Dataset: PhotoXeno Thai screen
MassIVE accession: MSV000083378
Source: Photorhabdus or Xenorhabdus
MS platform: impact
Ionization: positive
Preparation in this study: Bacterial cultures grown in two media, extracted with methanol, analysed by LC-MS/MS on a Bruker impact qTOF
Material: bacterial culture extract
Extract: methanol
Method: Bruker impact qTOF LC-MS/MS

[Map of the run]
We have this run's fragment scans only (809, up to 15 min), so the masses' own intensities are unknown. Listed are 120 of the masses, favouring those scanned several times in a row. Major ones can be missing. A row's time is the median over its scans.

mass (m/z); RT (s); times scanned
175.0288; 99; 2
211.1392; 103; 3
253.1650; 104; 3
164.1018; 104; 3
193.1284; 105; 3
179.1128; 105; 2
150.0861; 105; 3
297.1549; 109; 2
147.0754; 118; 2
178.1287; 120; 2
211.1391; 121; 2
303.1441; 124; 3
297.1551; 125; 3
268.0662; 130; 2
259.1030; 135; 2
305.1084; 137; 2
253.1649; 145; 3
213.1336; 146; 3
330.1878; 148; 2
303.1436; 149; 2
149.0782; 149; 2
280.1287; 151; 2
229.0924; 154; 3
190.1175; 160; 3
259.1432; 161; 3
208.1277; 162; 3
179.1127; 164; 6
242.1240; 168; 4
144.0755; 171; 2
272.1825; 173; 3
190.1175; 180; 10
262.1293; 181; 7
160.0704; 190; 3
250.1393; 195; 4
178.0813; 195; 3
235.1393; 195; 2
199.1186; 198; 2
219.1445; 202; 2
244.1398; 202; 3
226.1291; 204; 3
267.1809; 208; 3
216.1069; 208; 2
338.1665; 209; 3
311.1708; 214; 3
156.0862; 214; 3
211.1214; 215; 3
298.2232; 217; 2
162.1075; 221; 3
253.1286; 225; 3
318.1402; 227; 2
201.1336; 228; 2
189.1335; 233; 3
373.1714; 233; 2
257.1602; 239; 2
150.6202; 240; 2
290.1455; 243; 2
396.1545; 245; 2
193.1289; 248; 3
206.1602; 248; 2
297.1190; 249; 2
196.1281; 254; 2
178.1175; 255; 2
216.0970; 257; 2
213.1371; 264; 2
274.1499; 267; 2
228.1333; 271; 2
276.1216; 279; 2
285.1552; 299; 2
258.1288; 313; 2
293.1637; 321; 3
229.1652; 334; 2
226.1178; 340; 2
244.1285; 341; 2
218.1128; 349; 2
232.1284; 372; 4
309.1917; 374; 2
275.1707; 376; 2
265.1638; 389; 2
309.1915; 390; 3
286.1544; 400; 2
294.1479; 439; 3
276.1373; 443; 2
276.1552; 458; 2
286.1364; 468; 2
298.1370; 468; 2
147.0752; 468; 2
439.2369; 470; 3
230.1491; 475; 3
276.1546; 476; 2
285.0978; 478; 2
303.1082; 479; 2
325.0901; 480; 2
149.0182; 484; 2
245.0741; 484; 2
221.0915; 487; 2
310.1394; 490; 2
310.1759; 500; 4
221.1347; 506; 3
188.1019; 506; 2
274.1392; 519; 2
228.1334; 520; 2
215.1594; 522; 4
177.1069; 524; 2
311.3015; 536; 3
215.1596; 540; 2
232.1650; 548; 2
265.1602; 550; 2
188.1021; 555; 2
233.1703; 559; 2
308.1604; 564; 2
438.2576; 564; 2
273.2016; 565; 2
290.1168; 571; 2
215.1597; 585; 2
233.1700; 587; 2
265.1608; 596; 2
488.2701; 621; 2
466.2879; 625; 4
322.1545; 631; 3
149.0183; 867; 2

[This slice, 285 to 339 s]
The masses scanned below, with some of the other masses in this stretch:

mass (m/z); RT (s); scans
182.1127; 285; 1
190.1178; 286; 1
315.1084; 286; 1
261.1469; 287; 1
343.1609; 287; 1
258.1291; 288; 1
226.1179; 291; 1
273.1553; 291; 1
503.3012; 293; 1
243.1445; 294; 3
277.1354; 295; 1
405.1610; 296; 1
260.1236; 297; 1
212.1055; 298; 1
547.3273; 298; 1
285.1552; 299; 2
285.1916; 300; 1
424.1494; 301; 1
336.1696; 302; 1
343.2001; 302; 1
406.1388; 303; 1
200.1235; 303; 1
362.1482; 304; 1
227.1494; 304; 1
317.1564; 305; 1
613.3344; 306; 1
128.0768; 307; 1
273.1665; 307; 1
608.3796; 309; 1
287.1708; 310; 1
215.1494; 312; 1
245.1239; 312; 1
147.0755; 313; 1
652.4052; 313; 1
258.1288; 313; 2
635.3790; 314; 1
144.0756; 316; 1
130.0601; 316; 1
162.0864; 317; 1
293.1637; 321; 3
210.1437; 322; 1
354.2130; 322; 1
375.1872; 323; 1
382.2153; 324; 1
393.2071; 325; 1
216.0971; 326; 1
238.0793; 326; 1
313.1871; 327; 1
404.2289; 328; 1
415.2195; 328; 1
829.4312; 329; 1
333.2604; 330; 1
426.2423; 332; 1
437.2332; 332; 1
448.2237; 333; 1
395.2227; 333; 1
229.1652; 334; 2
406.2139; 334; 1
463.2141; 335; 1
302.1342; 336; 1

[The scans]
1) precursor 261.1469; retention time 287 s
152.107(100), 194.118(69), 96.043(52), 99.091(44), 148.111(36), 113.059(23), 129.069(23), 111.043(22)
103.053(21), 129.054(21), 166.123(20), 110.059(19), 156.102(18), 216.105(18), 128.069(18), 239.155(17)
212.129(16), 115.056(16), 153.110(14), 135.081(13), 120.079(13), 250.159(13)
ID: Low-mass fragments fit 99.091 C5H11N2+.

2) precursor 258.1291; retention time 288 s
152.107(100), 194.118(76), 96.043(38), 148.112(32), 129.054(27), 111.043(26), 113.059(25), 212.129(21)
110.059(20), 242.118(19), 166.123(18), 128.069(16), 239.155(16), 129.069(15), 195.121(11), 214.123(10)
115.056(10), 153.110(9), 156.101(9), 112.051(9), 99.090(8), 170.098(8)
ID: Likely formula C12H19NO5 ([M+H]+, ion C12H20NO5+). Estimated probability 0.71.
Peaks:
- 212.129 C11H18NO3+ loss of CH2O2
- 194.118 C11H16NO2+ loss of CH2O2 + H2O
- 166.123 C10H16NO+ loss of C2H4O4
- 156.101 C8H14NO2+
- 152.107 C9H14NO+
- 148.112 C10H14N+
- 129.054 C6H9O3+
- 128.069 C6H10NO2+
- 113.059 C6H9O2+
- 111.043 C6H7O2+
- 110.059 C6H8NO+
- 96.043 C5H6NO+

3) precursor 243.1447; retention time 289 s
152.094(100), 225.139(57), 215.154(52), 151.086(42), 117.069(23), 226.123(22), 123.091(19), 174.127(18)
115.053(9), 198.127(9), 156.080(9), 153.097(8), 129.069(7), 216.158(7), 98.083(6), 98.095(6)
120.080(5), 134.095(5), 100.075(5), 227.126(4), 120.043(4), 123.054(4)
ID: Likely formula C15H18N2O ([M+H]+, ion C15H19N2O+). Estimated probability 0.74.
Peaks:
- 226.123 C15H16NO+ loss of NH3
- 225.139 C15H17N2+ loss of H2O
- 215.154 C14H19N2+ loss of CO
- 198.127 C14H16N+ loss of CH3NO
- 174.127 C12H16N+ loss of C3H3NO
- 156.080 C11H10N+ loss of C4H9NO
- 151.086 C8H11N2O+ loss of C7H8
- 134.095 C9H12N+
- 123.091 C7H11N2+
- 123.054 C6H7N2O+
- 120.080 C8H10N+
- 120.043 C7H6NO+
- 117.069 C9H9+
- 115.053 C9H7+
- 100.075 C5H10NO+
- 98.095 C6H12N+

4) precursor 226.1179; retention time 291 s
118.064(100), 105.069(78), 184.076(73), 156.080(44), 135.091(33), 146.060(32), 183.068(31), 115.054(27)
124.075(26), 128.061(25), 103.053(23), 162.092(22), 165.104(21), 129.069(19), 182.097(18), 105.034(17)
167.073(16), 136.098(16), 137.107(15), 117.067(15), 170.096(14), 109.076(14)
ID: No annotation.

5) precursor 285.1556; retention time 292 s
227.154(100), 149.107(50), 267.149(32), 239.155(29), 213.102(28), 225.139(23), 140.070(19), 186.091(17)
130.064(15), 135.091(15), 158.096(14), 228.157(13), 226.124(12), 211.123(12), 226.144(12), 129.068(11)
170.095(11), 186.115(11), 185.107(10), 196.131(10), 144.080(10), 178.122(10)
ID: Ranked ion formulas (unconfirmed): C17H21N2O2+, score 0.19.

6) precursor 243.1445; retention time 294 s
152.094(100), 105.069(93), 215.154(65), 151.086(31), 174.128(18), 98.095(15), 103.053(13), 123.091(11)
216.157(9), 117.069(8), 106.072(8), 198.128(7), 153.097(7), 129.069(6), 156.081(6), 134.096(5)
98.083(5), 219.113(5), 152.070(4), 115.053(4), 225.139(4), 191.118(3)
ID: Likely formula C15H18N2O ([M+H]+, ion C15H19N2O+). Estimated probability 0.74.
Peaks:
- 215.154 C14H19N2+ loss of CO
- 198.128 C14H16N+ loss of CH3NO
- 174.128 C12H16N+ loss of C3H3NO
- 156.081 C11H10N+ loss of C4H9NO
- 151.086 C8H11N2O+ loss of C7H8
- 134.096 C9H12N+
- 123.091 C7H11N2+
- 117.069 C9H9+
- 115.053 C9H7+
- 105.069 C8H9+
- 103.053 C8H7+
- 98.095 C6H12N+

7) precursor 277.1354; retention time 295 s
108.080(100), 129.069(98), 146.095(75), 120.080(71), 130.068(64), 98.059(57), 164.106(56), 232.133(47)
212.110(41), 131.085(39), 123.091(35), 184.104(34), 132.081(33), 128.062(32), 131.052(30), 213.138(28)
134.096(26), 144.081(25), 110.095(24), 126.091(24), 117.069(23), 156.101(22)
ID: Ranked ion formulas (unconfirmed): C15H21N2OS+, score 0.49.

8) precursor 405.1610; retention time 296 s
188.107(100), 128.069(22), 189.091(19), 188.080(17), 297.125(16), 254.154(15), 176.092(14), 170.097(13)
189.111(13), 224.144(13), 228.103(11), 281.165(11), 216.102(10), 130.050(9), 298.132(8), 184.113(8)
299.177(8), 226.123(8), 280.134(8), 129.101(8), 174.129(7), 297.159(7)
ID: Ranked ion formulas (unconfirmed): C20H25N2O7+, score 0.13.

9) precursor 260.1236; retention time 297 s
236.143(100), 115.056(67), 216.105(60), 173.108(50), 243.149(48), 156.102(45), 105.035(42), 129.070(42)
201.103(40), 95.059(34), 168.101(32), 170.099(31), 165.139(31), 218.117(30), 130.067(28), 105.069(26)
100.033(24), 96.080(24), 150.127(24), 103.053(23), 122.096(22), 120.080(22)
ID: Unassigned.

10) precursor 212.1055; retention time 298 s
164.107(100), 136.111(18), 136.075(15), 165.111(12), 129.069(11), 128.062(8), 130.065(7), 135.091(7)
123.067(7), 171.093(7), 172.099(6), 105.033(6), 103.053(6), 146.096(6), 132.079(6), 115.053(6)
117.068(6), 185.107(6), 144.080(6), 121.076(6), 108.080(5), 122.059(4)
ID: Ranked ion formulas (unconfirmed): C14H14NO+, score 0.74. If right, neutral C14H13NO, [M+H]+. Assuming C14H14NO+: peaks explained: 146.096 C10H12N+, 136.075 C8H10NO+, 132.079 C9H10N+, 130.065 C9H8N+, 122.059 C7H8NO+, 117.068 C9H9+, 115.053 C9H7+, 108.080 C7H10N+, 105.033 C7H5O+, 103.053 C8H7+.

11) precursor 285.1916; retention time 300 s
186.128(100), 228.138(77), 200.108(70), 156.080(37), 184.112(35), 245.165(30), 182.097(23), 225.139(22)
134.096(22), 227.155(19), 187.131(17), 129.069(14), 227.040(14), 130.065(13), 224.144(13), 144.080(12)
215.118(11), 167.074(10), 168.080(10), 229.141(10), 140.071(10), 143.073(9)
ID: Ranked ion formulas (unconfirmed): C18H25N2O+, score 0.12.

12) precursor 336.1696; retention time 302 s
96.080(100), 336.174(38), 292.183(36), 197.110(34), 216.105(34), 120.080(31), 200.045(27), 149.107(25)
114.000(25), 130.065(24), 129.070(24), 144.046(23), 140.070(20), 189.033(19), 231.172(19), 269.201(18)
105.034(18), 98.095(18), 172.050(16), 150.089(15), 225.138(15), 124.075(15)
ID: Low-mass fragments fit 98.095 C6H12N+.

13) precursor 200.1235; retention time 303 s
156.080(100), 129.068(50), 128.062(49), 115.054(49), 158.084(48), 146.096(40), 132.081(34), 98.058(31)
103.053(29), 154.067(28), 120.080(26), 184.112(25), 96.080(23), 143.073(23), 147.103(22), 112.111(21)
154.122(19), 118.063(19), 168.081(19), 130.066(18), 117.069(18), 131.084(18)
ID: Unknown.

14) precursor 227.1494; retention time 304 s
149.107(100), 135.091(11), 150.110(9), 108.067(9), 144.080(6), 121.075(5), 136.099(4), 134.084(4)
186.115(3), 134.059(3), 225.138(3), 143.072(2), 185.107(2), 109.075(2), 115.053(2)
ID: Likely formula C15H18N2 ([M+H]+, ion C15H19N2+). Estimated probability 0.79.
Peaks:
- 149.107 C9H13N2+ loss of C6H6
- 135.091 C8H11N2+ loss of C7H8
- 121.075 C7H9N2+

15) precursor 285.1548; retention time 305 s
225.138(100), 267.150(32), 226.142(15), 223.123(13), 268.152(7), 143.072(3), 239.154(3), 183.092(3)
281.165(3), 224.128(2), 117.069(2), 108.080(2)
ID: Likely calcium adduct ion: CaC14H29OS+. Estimated probability 0.56.

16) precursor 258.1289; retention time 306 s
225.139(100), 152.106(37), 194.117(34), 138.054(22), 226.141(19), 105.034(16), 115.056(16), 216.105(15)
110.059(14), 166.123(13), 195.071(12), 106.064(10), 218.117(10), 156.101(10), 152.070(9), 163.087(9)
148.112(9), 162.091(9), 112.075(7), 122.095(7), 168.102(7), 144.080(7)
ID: Tentative composition C12H20NO5+. This scan alone may not settle the call. Some main peaks are unassigned, so the spectrum may be mixed.

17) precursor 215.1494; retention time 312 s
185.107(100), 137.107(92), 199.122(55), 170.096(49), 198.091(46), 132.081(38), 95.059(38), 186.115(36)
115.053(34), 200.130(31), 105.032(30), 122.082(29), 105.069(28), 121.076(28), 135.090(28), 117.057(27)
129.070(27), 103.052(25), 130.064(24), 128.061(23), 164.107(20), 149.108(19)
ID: Unknown.

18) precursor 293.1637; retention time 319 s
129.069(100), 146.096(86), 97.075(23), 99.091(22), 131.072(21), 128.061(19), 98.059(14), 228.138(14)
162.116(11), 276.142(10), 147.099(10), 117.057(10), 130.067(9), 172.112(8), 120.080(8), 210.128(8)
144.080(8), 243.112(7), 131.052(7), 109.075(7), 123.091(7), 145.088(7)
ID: Ranked ion formulas (unconfirmed): C19H21N2O+, score 0.77. If right, neutral C19H20N2O, [M+H]+. Assuming C19H21N2O+: peaks explained: 228.138 C15H18NO+, 210.128 C15H16N+, 172.112 C12H14N+, 146.096 C10H12N+, 123.091 C7H11N2+, 120.080 C8H10N+, 109.075 C6H9N2+, 99.091 C5H11N2+, 98.059 C5H8NO+, 97.075 C5H9N2+.

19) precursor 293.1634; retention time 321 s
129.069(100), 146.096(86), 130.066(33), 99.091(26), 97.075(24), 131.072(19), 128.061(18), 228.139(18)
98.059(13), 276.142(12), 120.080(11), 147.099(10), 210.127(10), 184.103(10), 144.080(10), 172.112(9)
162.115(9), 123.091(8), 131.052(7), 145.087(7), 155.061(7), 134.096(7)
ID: Level 4: C19H21N2O+.
Peaks:
- 228.139 C15H18NO+ loss of C4H3N
- 210.127 C15H16N+ loss of C4H5NO
- 172.112 C12H14N+
- 155.061 C10H7N2+
- 146.096 C10H12N+
- 134.096 C9H12N+
- 130.066 C9H8N+
- 123.091 C7H11N2+
- 120.080 C8H10N+
- 99.091 C5H11N2+
- 98.059 C5H8NO+
- 97.075 C5H9N2+

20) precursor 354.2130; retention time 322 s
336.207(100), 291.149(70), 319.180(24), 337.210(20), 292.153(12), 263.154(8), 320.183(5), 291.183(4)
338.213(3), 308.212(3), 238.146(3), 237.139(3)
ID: Ranked ion formulas (unconfirmed): C21H28N3O2+, score 0.11.

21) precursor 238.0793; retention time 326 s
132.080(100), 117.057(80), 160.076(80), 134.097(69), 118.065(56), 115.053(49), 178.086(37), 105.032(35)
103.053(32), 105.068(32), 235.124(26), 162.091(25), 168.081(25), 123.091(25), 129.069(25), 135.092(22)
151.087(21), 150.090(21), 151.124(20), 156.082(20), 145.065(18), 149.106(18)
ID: Likely formula C13H13NO2 ([M+Na]+, ion C13H13NNaO2+). Another ion of the same compound would help confirm this. Estimated probability 0.73.
Peaks:
- 178.086 C10H12NO2+ loss of C3HNa
- 168.081 C12H10N+ loss of CH3NaO2
- 162.091 C10H12NO+ loss of C3HNaO
- 160.076 C10H10NO+ loss of C3H3NaO
- 156.082 C11H10N+ loss of C2H3NaO2
- 150.090 C9H12NO+ loss of C4HNaO
- 145.065 C10H9O+ loss of C3H4NNaO
- 134.097 C9H12N+
- 132.080 C9H10N+
- 118.065 C8H8N+
- 105.032 C7H5O+

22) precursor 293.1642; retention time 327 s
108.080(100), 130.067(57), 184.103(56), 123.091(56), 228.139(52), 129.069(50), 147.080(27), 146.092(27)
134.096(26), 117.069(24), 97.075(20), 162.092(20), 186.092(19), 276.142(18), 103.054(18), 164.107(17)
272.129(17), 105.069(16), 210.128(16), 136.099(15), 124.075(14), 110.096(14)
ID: Ranked ion formulas (unconfirmed): C16H25N2OS+, score 0.09.

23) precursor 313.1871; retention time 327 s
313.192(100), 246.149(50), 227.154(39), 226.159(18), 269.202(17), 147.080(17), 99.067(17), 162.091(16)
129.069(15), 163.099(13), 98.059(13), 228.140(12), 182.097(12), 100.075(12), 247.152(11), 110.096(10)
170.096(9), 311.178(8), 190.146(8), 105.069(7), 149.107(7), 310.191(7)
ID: Ranked ion formulas (unconfirmed): C19H25N2O2+, score 0.33.

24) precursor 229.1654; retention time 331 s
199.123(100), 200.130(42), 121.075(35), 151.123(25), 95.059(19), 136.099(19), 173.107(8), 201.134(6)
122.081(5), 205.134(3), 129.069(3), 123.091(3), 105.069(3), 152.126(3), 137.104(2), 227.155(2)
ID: Tentative composition C15H21N2+. Estimated probability 0.68.
Peaks:
- 199.123 C13H15N2+ loss of C2H6
- 173.107 C11H13N2+ loss of C4H8
- 151.123 C9H15N2+ loss of C6H6
- 121.075 C7H9N2+
- 95.059 C5H7N2+

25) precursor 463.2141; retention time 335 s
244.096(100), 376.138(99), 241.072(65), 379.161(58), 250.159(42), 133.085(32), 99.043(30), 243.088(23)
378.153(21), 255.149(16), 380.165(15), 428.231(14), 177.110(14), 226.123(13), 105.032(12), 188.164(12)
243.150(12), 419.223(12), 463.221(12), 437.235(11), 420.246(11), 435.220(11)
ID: Precursor loses CO to 435.220, CO2 to 419.223.

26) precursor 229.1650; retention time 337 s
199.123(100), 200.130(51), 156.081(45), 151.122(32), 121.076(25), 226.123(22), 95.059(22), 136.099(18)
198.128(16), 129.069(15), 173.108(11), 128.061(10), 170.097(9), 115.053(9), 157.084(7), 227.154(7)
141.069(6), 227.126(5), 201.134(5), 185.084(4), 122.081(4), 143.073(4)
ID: Tentative composition C15H21N2+. Estimated probability 0.68.
Peaks:
- 199.123 C13H15N2+ loss of C2H6
- 198.128 C14H16N+ loss of CH5N
- 173.108 C11H13N2+ loss of C4H8
- 170.097 C12H12N+ loss of C3H9N
- 156.081 C11H10N+ loss of C4H11N
- 151.122 C9H15N2+ loss of C6H6
- 141.069 C11H9+ loss of C4H12N2
- 121.076 C7H9N2+
- 115.053 C9H7+
- 95.059 C5H7N2+

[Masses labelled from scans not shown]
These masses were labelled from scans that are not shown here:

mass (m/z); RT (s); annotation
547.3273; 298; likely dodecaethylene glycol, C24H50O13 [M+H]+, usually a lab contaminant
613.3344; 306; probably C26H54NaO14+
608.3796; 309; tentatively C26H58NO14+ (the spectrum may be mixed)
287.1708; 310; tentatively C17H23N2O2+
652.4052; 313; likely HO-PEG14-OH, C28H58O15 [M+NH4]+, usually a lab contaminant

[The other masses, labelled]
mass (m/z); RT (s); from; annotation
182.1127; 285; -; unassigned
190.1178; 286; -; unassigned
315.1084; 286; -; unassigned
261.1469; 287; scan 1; unassigned
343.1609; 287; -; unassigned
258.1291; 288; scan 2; probably C12H19NO5 [M+H]+
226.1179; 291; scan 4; unassigned
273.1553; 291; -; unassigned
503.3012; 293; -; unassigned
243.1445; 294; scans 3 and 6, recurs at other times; probably C15H18N2O [M+H]+ (perhaps background, or a peak's tail)
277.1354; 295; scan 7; unassigned
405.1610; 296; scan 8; unassigned
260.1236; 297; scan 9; unassigned
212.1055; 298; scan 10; unassigned
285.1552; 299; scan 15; probably a calcium adduct ion
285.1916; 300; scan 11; unassigned
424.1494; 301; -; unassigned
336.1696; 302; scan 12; unassigned
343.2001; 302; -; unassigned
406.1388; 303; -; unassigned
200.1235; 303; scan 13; unassigned
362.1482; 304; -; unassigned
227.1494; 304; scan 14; probably C15H18N2 [M+H]+
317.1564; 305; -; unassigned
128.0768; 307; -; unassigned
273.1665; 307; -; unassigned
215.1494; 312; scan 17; unassigned
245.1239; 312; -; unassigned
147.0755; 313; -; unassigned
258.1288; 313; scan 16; tentatively C12H20NO5+ (the spectrum may be mixed)
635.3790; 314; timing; probably [M+H]+ of the molecule that gives 652.4052 (likely HO-PEG14-OH), usually a lab contaminant
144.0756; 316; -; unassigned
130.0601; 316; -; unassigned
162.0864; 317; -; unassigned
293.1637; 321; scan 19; C19H21N2O+
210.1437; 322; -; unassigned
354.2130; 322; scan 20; unassigned
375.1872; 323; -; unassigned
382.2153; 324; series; likely a PEG-type polymer or detergent, one of a series 44.026 Da apart in neutral mass
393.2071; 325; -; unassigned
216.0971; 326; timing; probably [M+H]+ of the molecule that gives 238.0793 (C13H13NO2)
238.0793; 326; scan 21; probably C13H13NO2 [M+Na]+
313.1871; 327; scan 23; unassigned
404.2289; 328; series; likely a PEG-type polymer or detergent, one of a series 44.026 Da apart in neutral mass
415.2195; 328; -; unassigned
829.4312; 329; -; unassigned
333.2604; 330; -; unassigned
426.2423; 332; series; likely a PEG-type polymer or detergent, one of a series 44.026 Da apart in neutral mass
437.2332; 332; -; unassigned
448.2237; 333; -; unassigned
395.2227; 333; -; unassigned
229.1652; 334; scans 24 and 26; tentatively C15H21N2+
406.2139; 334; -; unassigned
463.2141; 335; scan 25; unassigned
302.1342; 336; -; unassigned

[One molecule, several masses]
- At 313 s, 2 masses probably come from one molecule, likely HO-PEG14-OH (C28H58O15), usually a lab contaminant: 652.4052 [M+NH4]+ and 635.3790 [M+H]+.
- At 326 s, 2 masses probably come from one molecule, C13H13NO2: 238.0793 [M+Na]+ and 216.0971 [M+H]+.